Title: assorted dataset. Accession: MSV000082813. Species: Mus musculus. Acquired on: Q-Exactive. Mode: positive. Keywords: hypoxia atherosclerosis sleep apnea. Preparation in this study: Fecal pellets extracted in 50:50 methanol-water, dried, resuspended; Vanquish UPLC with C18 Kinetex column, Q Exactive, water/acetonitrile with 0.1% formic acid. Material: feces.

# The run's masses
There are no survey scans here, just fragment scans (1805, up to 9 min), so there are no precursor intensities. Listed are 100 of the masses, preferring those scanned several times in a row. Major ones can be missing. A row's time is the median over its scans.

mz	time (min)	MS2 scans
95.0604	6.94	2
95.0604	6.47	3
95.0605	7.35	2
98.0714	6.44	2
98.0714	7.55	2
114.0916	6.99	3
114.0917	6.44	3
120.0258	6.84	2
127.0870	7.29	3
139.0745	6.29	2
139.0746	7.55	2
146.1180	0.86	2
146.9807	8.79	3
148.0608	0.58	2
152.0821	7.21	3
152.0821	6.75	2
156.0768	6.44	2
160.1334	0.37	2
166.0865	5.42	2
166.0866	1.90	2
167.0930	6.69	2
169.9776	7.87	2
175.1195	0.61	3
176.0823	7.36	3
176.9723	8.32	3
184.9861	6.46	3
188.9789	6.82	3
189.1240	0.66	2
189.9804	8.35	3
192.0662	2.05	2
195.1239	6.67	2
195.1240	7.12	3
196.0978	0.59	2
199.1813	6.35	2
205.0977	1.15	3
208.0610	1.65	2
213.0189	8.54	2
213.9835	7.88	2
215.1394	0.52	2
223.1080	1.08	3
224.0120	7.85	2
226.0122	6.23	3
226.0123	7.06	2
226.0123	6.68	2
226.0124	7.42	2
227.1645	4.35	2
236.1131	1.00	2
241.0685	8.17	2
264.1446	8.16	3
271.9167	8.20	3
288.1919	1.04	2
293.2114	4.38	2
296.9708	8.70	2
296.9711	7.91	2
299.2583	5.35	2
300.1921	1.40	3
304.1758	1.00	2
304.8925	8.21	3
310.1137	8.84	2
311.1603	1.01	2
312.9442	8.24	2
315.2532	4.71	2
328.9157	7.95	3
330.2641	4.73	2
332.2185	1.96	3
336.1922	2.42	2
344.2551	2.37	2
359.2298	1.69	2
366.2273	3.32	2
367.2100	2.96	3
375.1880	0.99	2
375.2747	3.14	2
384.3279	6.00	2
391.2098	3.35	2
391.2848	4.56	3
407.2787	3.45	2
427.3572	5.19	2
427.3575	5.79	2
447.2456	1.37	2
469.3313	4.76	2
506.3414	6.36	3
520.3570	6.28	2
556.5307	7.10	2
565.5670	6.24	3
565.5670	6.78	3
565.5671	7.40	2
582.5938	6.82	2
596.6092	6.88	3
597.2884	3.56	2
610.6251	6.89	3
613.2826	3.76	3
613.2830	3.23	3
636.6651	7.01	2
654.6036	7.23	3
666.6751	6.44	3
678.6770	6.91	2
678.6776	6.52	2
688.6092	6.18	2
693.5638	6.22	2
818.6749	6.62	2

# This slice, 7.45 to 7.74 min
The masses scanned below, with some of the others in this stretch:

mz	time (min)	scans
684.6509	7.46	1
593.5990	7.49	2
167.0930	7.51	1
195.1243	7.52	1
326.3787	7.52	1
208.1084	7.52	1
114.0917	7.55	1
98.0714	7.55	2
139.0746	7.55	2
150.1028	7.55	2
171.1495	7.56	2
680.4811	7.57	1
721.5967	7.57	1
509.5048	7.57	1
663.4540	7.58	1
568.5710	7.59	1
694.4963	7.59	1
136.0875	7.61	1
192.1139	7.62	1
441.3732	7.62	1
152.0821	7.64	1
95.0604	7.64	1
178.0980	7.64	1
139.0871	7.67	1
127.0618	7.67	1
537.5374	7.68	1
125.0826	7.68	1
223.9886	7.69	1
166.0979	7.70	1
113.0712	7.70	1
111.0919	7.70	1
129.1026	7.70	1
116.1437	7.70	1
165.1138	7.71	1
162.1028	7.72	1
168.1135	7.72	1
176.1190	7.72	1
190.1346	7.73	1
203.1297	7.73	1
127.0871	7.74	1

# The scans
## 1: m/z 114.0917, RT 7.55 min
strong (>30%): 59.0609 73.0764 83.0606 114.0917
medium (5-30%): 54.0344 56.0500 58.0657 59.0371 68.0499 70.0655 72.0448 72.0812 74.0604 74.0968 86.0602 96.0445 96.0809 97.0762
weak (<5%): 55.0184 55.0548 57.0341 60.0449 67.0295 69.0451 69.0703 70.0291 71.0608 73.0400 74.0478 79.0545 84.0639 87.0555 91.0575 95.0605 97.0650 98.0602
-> Likely formula C6H11NO ([M+H]+, ion C6H12NO+).
Structure candidates for C6H11NO [M+H]+, most likely first:
- 0.48 Caprolactam, OC1=NCCCCC1
- 0.06 3-iminohexan-2-one, CCCC(=N)C(C)=O
- 0.46 something else
Assigned peaks:
- m/z 54.0344 C3H4N+ (loss of C3H8O)
- m/z 55.0548 C4H7+ (loss of C2H5NO)
- m/z 56.0500 C3H6N+ (loss of C3H6O)
- m/z 57.0341 C3H5O+ (loss of C3H7N)
- m/z 58.0657 C3H8N+ (loss of C3H4O)
- m/z 60.0449 C2H6NO+ (loss of C4H6)
- m/z 68.0499 C4H6N+ (loss of C2H6O)
- m/z 69.0703 C5H9+ (loss of CH3NO)
- m/z 70.0291 C3H4NO+ (loss of C3H8)
- m/z 70.0655 C4H8N+ (loss of C2H4O)
- m/z 72.0448 C3H6NO+ (loss of C3H6)
- m/z 72.0812 C4H10N+ (loss of C2H2O)
- m/z 74.0604 C3H8NO+ (loss of C3H4)
- m/z 79.0545 C6H7+ (loss of H2O + NH3)
- m/z 86.0602 C4H8NO+ (loss of C2H4)
- m/z 96.0809 C6H10N+ (loss of H2O)
- m/z 97.0650 C6H9O+ (loss of NH3)
- m/z 114.0917 C6H12NO+ (precursor)

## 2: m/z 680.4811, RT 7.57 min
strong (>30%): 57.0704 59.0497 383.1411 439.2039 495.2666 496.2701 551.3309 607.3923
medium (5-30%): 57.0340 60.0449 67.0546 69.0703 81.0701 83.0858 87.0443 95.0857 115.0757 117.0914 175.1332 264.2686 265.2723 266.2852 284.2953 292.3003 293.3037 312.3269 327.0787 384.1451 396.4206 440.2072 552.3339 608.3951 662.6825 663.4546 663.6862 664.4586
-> Tentative composition C42H67NO4P+. This ion alone may not settle the call.
Assigned peaks:
- m/z 57.0340 C3H5O+
- m/z 57.0704 C4H9+
- m/z 59.0497 C3H7O+
- m/z 67.0546 C5H7+
- m/z 69.0703 C5H9+
- m/z 81.0701 C6H9+
- m/z 83.0858 C6H11+
- m/z 95.0857 C7H11+
- m/z 264.2686 C18H34N+
- m/z 266.2852 C18H36N+
- m/z 284.2953 C18H38NO+
- m/z 292.3003 C20H38N+
- m/z 312.3269 C20H42NO+
- m/z 327.0787 C18H16O4P+
- m/z 383.1411 C22H24O4P+
- m/z 396.4206 C26H54NO+
- m/z 439.2039 C26H32O4P+
- m/z 495.2666 C30H40O4P+
- m/z 551.3309 C34H48O4P+
- m/z 607.3923 C38H56O4P+ (loss of C4H11N)
- m/z 663.4546 C42H64O4P+ (loss of NH3)

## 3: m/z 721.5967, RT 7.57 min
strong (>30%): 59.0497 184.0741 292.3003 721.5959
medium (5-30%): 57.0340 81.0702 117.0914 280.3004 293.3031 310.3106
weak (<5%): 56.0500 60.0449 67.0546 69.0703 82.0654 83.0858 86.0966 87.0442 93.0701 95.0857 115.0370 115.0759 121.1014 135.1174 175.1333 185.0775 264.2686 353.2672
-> Fragments with one fitting formula: 117.0914 C6H13O2+, 81.0702 C6H9+, 59.0497 C3H7O+, 57.0340 C3H5O+.

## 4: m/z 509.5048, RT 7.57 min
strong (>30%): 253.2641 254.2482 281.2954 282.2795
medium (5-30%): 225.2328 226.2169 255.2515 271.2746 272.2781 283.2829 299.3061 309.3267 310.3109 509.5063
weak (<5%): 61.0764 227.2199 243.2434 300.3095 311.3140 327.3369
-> [M+H]+ of C32H64N2O2; probably N-[2-(tetradecanoylamino)ethyl]hexadecanamide, CCCCCCCCCCCCCCCC(=O)NCCNC(=O)CCCCCCCCCCCCC or a near isomer.
Assigned peaks:
- m/z 225.2328 C14H29N2+
- m/z 226.2169 C14H28NO+
- m/z 243.2434 C14H31N2O+
- m/z 253.2641 C16H33N2+
- m/z 254.2482 C16H32NO+
- m/z 271.2746 C16H35N2O+
- m/z 281.2954 C18H37N2+
- m/z 282.2795 C18H36NO+
- m/z 299.3061 C18H39N2O+
- m/z 309.3267 C20H41N2+
- m/z 310.3109 C20H40NO+
- m/z 509.5063 C32H65N2O2+ (precursor)

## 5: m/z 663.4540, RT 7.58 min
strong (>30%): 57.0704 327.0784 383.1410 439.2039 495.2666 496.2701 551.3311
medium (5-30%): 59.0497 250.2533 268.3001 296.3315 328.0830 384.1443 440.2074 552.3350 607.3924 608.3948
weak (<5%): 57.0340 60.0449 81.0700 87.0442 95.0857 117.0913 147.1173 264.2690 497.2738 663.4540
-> [M+H]+ of C42H63O4P. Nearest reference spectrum Tris(2,4-di-tert-butylphenyl)phosphate, c1(C(C)(C)C)cc(C(C)(C)C)ccc1OP(=O)(Oc1ccc(C(C)(C)C)cc1C(C)(C)C)Oc1ccc(C(C)(C)C)cc1C(C)(C)C; the fit is partial, so an isomer is as likely. Belongs to Organic phosphoric acids and derivatives.
Assigned peaks:
- m/z 327.0784 C18H16O4P+
- m/z 383.1410 C22H24O4P+
- m/z 439.2039 C26H32O4P+
- m/z 495.2666 C30H40O4P+
- m/z 551.3311 C34H48O4P+
- m/z 607.3924 C38H56O4P+ (loss of C4H8)
- m/z 663.4540 C42H64O4P+ (precursor)

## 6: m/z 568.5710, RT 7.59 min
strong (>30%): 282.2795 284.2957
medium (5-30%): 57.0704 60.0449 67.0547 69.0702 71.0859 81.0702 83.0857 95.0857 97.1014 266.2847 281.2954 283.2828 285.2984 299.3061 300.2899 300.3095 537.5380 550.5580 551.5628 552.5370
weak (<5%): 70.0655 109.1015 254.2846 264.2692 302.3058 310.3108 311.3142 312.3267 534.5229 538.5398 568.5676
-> Fragments with one fitting formula: 97.1014 C7H13+, 95.0857 C7H11+, 83.0857 C6H11+, 81.0702 C6H9+, 71.0859 C5H11+, 69.0702 C5H9+, 67.0547 C5H7+, 60.0449 C2H6NO+, 57.0704 C4H9+.

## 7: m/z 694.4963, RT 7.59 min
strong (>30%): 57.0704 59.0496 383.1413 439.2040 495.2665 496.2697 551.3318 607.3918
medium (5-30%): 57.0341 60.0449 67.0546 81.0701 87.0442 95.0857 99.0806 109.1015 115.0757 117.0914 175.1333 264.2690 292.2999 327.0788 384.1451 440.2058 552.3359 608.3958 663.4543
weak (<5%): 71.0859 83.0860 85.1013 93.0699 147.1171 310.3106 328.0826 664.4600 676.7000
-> Precursor loses CH5N to 663.4543. Fragments with one fitting formula: 117.0914 C6H13O2+, 115.0757 C6H11O2+, 109.1015 C8H13+, 99.0806 C6H11O+, 95.0857 C7H11+, 87.0442 C4H7O2+, 81.0701 C6H9+, 67.0546 C5H7+, 60.0449 C2H6NO+, 59.0496 C3H7O+, 57.0704 C4H9+, 57.0341 C3H5O+.

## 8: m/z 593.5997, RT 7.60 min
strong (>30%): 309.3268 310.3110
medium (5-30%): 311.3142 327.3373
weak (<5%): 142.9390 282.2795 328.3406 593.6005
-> [M+H]+ of C38H76N2O2; probably CCCCCCCCCCCCCCCCCC(=O)NCCNC(=O)CCCCCCCCCCCCCCCCC or a near isomer. Class: Fatty Acyls.
Assigned peaks:
- m/z 309.3268 C20H41N2+
- m/z 310.3110 C20H40NO+
- m/z 327.3373 C20H43N2O+
- m/z 593.6005 C38H77N2O2+ (precursor)

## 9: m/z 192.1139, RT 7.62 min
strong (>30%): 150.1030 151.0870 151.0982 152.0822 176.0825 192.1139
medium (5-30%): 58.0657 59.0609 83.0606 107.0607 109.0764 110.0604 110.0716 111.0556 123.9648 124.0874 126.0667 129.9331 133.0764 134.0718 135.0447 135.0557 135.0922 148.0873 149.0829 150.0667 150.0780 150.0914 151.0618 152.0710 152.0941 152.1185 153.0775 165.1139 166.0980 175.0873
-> Tentative composition C10H14N3O+. This spectrum alone may not be enough to confirm it.
Assigned peaks:
- m/z 58.0657 C3H8N+
- m/z 59.0609 C2H7N2+
- m/z 83.0606 C4H7N2+
- m/z 107.0607 C6H7N2+ (loss of C4H7NO)
- m/z 109.0764 C6H9N2+ (loss of C4H5NO)
- m/z 110.0604 C6H8NO+ (loss of C4H6N2)
- m/z 110.0716 C5H8N3+ (loss of C5H6O)
- m/z 111.0556 C5H7N2O+ (loss of C5H7N)
- m/z 124.0874 C6H10N3+ (loss of C4H4O)
- m/z 126.0667 C5H8N3O+ (loss of C5H6)
- m/z 133.0764 C8H9N2+ (loss of C2H5NO)
- m/z 134.0718 C7H8N3+ (loss of C3H6O)
- m/z 135.0557 C7H7N2O+ (loss of C3H7N)
- m/z 135.0922 C8H11N2+ (loss of C2H3NO)
- m/z 148.0873 C8H10N3+ (loss of C2H4O)
- m/z 150.0667 C7H8N3O+ (loss of C3H6)
- m/z 150.0914 C9H12NO+ (loss of CH2N2)
- m/z 150.1030 C8H12N3+ (loss of C2H2O)
- m/z 151.0870 C8H11N2O+ (loss of C2H3N)
- m/z 152.0822 C7H10N3O+ (loss of C3H4)
- m/z 152.0941 C8H12N2O+•
- m/z 166.0980 C8H12N3O+ (loss of C2H2)
- m/z 175.0873 C10H11N2O+ (loss of NH3)
- m/z 176.0825 C9H10N3O+ (loss of CH4)
- m/z 192.1139 C10H14N3O+ (precursor)

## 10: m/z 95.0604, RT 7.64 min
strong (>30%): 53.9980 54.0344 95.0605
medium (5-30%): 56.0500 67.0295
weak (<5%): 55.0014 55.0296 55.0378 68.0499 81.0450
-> Ion formula C5H7N2+; adduct and structure open.

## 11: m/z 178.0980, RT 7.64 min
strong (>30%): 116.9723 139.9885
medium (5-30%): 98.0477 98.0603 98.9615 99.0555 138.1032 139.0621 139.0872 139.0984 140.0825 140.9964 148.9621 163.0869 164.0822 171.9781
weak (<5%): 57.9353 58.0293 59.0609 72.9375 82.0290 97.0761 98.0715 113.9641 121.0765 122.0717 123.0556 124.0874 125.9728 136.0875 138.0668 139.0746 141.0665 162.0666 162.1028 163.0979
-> Tentative composition C9H12N3O+. A better scan would help confirm this. Some main peaks are unassigned, so the spectrum may be mixed.

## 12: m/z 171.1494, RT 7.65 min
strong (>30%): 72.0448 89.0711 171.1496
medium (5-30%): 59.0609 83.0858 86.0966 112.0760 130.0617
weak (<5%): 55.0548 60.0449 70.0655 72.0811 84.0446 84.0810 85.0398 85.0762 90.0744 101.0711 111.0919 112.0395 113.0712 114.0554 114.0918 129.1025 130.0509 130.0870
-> Likely formula C9H18N2O ([M+H]+, ion C9H19N2O+).
Structure candidates for C9H18N2O [M+H]+, most likely first:
- 0.45 3-Cyclohexyl-1,1-dimethylurea, CN(C)C(=O)NC1CCCCC1
- 0.55 something else
Assigned peaks:
- m/z 55.0548 C4H7+
- m/z 59.0609 C2H7N2+
- m/z 72.0448 C3H6NO+ (loss of C6H13N)
- m/z 83.0858 C6H11+ (loss of C3H8N2O)
- m/z 84.0446 C4H6NO+ (loss of C5H13N)
- m/z 86.0966 C5H12N+ (loss of C4H7NO)
- m/z 89.0711 C3H9N2O+ (loss of C6H10)
- m/z 111.0919 C6H11N2+ (loss of C3H8O)
- m/z 112.0760 C6H10NO+ (loss of C3H9N)
- m/z 114.0918 C6H12NO+ (loss of C3H7N)
- m/z 129.1025 C6H13N2O+ (loss of C3H6)
- m/z 171.1496 C9H19N2O+ (precursor)

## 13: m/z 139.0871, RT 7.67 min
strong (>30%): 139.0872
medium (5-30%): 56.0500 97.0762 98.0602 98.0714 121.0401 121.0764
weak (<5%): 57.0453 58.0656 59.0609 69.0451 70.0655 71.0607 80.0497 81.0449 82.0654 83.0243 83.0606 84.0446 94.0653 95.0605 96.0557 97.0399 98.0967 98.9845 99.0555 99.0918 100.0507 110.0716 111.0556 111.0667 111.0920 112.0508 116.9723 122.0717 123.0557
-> Tentative composition C7H11N2O+.
Assigned peaks:
- m/z 56.0500 C3H6N+ (loss of C4H5NO)
- m/z 57.0453 C2H5N2+ (loss of C5H6O)
- m/z 58.0656 C3H8N+ (loss of C4H3NO)
- m/z 59.0609 C2H7N2+ (loss of C5H4O)
- m/z 69.0451 C3H5N2+ (loss of C4H6O)
- m/z 70.0655 C4H8N+ (loss of C3H3NO)
- m/z 71.0607 C3H7N2+ (loss of C4H4O)
- m/z 80.0497 C5H6N+ (loss of C2H5NO)
- m/z 81.0449 C4H5N2+ (loss of C3H6O)
- m/z 82.0654 C5H8N+ (loss of C2H3NO)
- m/z 83.0243 C3H3N2O+ (loss of C4H8)
- m/z 83.0606 C4H7N2+ (loss of C3H4O)
- m/z 84.0446 C4H6NO+ (loss of C3H5N)
- m/z 94.0653 C6H8N+ (loss of CH3NO)
- m/z 95.0605 C5H7N2+ (loss of C2H4O)
- m/z 97.0399 C4H5N2O+ (loss of C3H6)
- m/z 97.0762 C5H9N2+ (loss of C2H2O)
- m/z 98.0602 C5H8NO+ (loss of C2H3N)
- m/z 99.0555 C4H7N2O+ (loss of C3H4)
- m/z 111.0556 C5H7N2O+ (loss of C2H4)
- m/z 111.0920 C6H11N2+ (loss of CO)
- m/z 121.0764 C7H9N2+ (loss of H2O)
- m/z 123.0557 C6H7N2O+ (loss of CH4)
- m/z 139.0872 C7H11N2O+ (precursor)

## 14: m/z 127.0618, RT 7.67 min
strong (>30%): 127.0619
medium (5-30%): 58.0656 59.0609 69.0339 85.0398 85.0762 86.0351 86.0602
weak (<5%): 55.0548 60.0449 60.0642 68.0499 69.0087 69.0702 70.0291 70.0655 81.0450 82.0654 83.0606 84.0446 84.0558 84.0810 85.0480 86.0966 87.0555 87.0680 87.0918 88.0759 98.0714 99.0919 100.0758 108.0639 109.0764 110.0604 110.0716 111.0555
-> Tentative composition C4H7N4O+.

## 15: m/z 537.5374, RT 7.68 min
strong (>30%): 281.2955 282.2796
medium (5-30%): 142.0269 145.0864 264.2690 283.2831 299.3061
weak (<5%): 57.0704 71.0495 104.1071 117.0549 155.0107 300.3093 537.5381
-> Tentatively N-[2-(hexadecanoylamino)ethyl]hexadecanamide, CCCCCCCCCCCCCCCC(=O)NCCNC(=O)CCCCCCCCCCCCCCC or a related isomer (C34H68N2O2, [M+H]+). Class: Fatty Acyls.
Assigned peaks:
- m/z 264.2690 C18H34N+
- m/z 281.2955 C18H37N2+
- m/z 282.2796 C18H36NO+
- m/z 299.3061 C18H39N2O+
- m/z 537.5381 C34H69N2O2+ (precursor)

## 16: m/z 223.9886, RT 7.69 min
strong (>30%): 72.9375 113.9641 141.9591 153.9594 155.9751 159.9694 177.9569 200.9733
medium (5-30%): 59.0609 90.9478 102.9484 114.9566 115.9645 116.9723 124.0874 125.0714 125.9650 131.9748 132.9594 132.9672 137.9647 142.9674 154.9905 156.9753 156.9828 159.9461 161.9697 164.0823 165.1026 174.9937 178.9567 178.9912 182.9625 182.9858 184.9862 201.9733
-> Reads as inorganic or metal-containing ion.

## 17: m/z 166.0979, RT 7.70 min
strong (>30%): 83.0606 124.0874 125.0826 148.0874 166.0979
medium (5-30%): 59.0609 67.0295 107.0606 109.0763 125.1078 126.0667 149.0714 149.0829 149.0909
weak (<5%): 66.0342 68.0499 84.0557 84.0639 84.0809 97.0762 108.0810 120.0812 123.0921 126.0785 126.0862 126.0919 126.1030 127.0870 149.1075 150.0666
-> Likely formula C8H11N3O ([M+H]+, ion C8H12N3O+).
Assigned peaks:
- m/z 59.0609 C2H7N2+
- m/z 67.0295 C3H3N2+ (loss of C5H9NO)
- m/z 83.0606 C4H7N2+ (loss of C4H5NO)
- m/z 107.0606 C6H7N2+ (loss of C2H5NO)
- m/z 108.0810 C7H10N+ (loss of CH2N2O)
- m/z 109.0763 C6H9N2+ (loss of C2H3NO)
- m/z 123.0921 C7H11N2+ (loss of HNCO)
- m/z 124.0874 C6H10N3+ (loss of C2H2O)
- m/z 126.0667 C5H8N3O+ (loss of C3H4)
- m/z 148.0874 C8H10N3+ (loss of H2O)
- m/z 149.0714 C8H9N2O+ (loss of NH3)
- m/z 150.0666 C7H8N3O+ (loss of CH4)
- m/z 166.0979 C8H12N3O+ (precursor)

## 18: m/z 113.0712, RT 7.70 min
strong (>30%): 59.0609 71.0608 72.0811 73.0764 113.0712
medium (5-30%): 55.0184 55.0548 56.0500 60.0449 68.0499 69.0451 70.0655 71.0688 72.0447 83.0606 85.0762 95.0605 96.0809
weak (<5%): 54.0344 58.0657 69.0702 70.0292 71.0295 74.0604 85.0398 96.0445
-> Likely formula C5H8N2O ([M+H]+, ion C5H9N2O+).
Structure candidates for C5H8N2O [M+H]+, most likely first:
- 0.18 2-methyl-4,5-dihydro-1H-pyrimidin-6-one, CC1=NCCC(=O)N1
- 0.04 N-(1-aminoethylidene)prop-2-enamide, C=CC(=O)N=C(C)N
- 0.04 6-Methyl-2,3,4,5-tetrahydropyridazin-3-one, CC1=NNC(=O)CC1
- 0.74 something else
Assigned peaks:
- m/z 55.0184 C3H3O+ (loss of C2H6N2)
- m/z 55.0548 C4H7+ (loss of CH2N2O)
- m/z 56.0500 C3H6N+ (loss of C2H3NO)
- m/z 58.0657 C3H8N+ (loss of C2HNO)
- m/z 59.0609 C2H7N2+ (loss of C3H2O)
- m/z 60.0449 C2H6NO+ (loss of C3H3N)
- m/z 68.0499 C4H6N+ (loss of CH3NO)
- m/z 69.0451 C3H5N2+ (loss of C2H4O)
- m/z 70.0655 C4H8N+ (loss of HNCO)
- m/z 71.0608 C3H7N2+ (loss of C2H2O)
- m/z 72.0447 C3H6NO+ (loss of C2H3N)
- m/z 74.0604 C3H8NO+ (loss of C2HN)
- m/z 83.0606 C4H7N2+ (loss of CH2O)
- m/z 85.0762 C4H9N2+ (loss of CO)
- m/z 95.0605 C5H7N2+ (loss of H2O)
- m/z 96.0445 C5H6NO+ (loss of NH3)
- m/z 113.0712 C5H9N2O+ (precursor)

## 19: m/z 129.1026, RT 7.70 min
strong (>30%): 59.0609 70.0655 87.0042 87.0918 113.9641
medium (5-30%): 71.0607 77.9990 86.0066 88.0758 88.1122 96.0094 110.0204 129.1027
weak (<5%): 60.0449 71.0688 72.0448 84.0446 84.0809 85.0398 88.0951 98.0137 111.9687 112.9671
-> Likely formula C6H12N2O ([M+H]+, ion C6H13N2O+).
Assigned peaks:
- m/z 59.0609 C2H7N2+ (loss of C4H6O)
- m/z 70.0655 C4H8N+ (loss of C2H5NO)
- m/z 71.0607 C3H7N2+ (loss of C3H6O)
- m/z 84.0446 C4H6NO+ (loss of C2H7N)
- m/z 85.0398 C3H5N2O+ (loss of C3H8)
- m/z 87.0918 C4H11N2+ (loss of C2H2O)
- m/z 88.0758 C4H10NO+ (loss of C2H3N)
- m/z 129.1027 C6H13N2O+ (precursor)

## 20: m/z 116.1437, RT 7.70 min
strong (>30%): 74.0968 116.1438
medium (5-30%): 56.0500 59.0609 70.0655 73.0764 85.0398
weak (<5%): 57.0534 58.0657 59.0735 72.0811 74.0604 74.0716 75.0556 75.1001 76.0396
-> Tentative composition C7H18N+.

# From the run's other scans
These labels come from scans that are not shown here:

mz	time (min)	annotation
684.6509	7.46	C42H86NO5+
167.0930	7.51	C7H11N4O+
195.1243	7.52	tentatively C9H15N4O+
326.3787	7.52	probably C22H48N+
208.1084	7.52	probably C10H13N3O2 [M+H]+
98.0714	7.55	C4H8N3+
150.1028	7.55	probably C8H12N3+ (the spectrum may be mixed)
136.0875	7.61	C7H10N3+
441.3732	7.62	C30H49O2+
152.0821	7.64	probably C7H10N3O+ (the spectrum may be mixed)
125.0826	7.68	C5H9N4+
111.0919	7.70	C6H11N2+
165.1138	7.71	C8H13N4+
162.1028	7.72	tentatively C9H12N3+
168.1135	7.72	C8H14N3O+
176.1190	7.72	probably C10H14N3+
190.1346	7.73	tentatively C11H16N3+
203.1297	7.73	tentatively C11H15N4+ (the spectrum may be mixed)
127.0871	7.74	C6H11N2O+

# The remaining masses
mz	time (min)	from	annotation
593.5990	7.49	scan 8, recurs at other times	likely CCCCCCCCCCCCCCCCCC(=O)NCCNC(=O)CCCCCCCCCCCCCCCCC or an isomer, C38H76N2O2 [M+H]+, usually a lab contaminant (perhaps background, or a peak's tail)
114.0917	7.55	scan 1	probably C6H11NO [M+H]+
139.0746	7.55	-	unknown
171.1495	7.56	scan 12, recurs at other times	probably C9H18N2O [M+H]+ (perhaps background, or a peak's tail)
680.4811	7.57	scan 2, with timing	probably [M+NH4]+ of the molecule that gives 663.4540 (tentatively Tris(2,4-di-tert-butylphenyl)phosphate or an isomer), usually a lab contaminant
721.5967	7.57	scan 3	unknown
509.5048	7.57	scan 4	likely N-[2-(tetradecanoylamino)ethyl]hexadecanamide or an isomer, C32H64N2O2 [M+H]+, usually a lab contaminant
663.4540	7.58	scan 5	tentatively Tris(2,4-di-tert-butylphenyl)phosphate or an isomer, C42H63O4P [M+H]+, usually a lab contaminant
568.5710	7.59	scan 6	unknown
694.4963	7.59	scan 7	unknown
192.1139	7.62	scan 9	tentatively C10H14N3O+
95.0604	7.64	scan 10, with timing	probably [M+H-H2O]+ of the molecule that gives 113.0712 (C5H8N2O)
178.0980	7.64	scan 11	tentatively C9H12N3O+ (the spectrum may be mixed)
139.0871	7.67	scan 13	tentatively C7H11N2O+
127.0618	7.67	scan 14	tentatively C4H7N4O+
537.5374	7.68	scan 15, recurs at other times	tentatively N-[2-(hexadecanoylamino)ethyl]hexadecanamide or an isomer, C34H68N2O2 [M+H]+, usually a lab contaminant (perhaps background, or a peak's tail)
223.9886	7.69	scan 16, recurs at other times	probably an inorganic or metal-containing ion (perhaps background, or a peak's tail)
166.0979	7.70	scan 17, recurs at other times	probably C8H11N3O [M+H]+ (perhaps background, or a peak's tail)
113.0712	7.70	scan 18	probably C5H8N2O [M+H]+
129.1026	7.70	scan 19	probably C6H12N2O [M+H]+
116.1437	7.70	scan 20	tentatively C7H18N+

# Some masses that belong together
- At 7.58 min, 2 masses probably come from one molecule, tentatively Tris(2,4-di-tert-butylphenyl)phosphate or an isomer (C42H63O4P), usually a lab contaminant: 663.4540 [M+H]+ and 680.4811 [M+NH4]+.
- At 7.70 min, 2 masses probably come from one molecule, C5H8N2O: 113.0712 [M+H]+ and 95.0604 [M+H-H2O]+.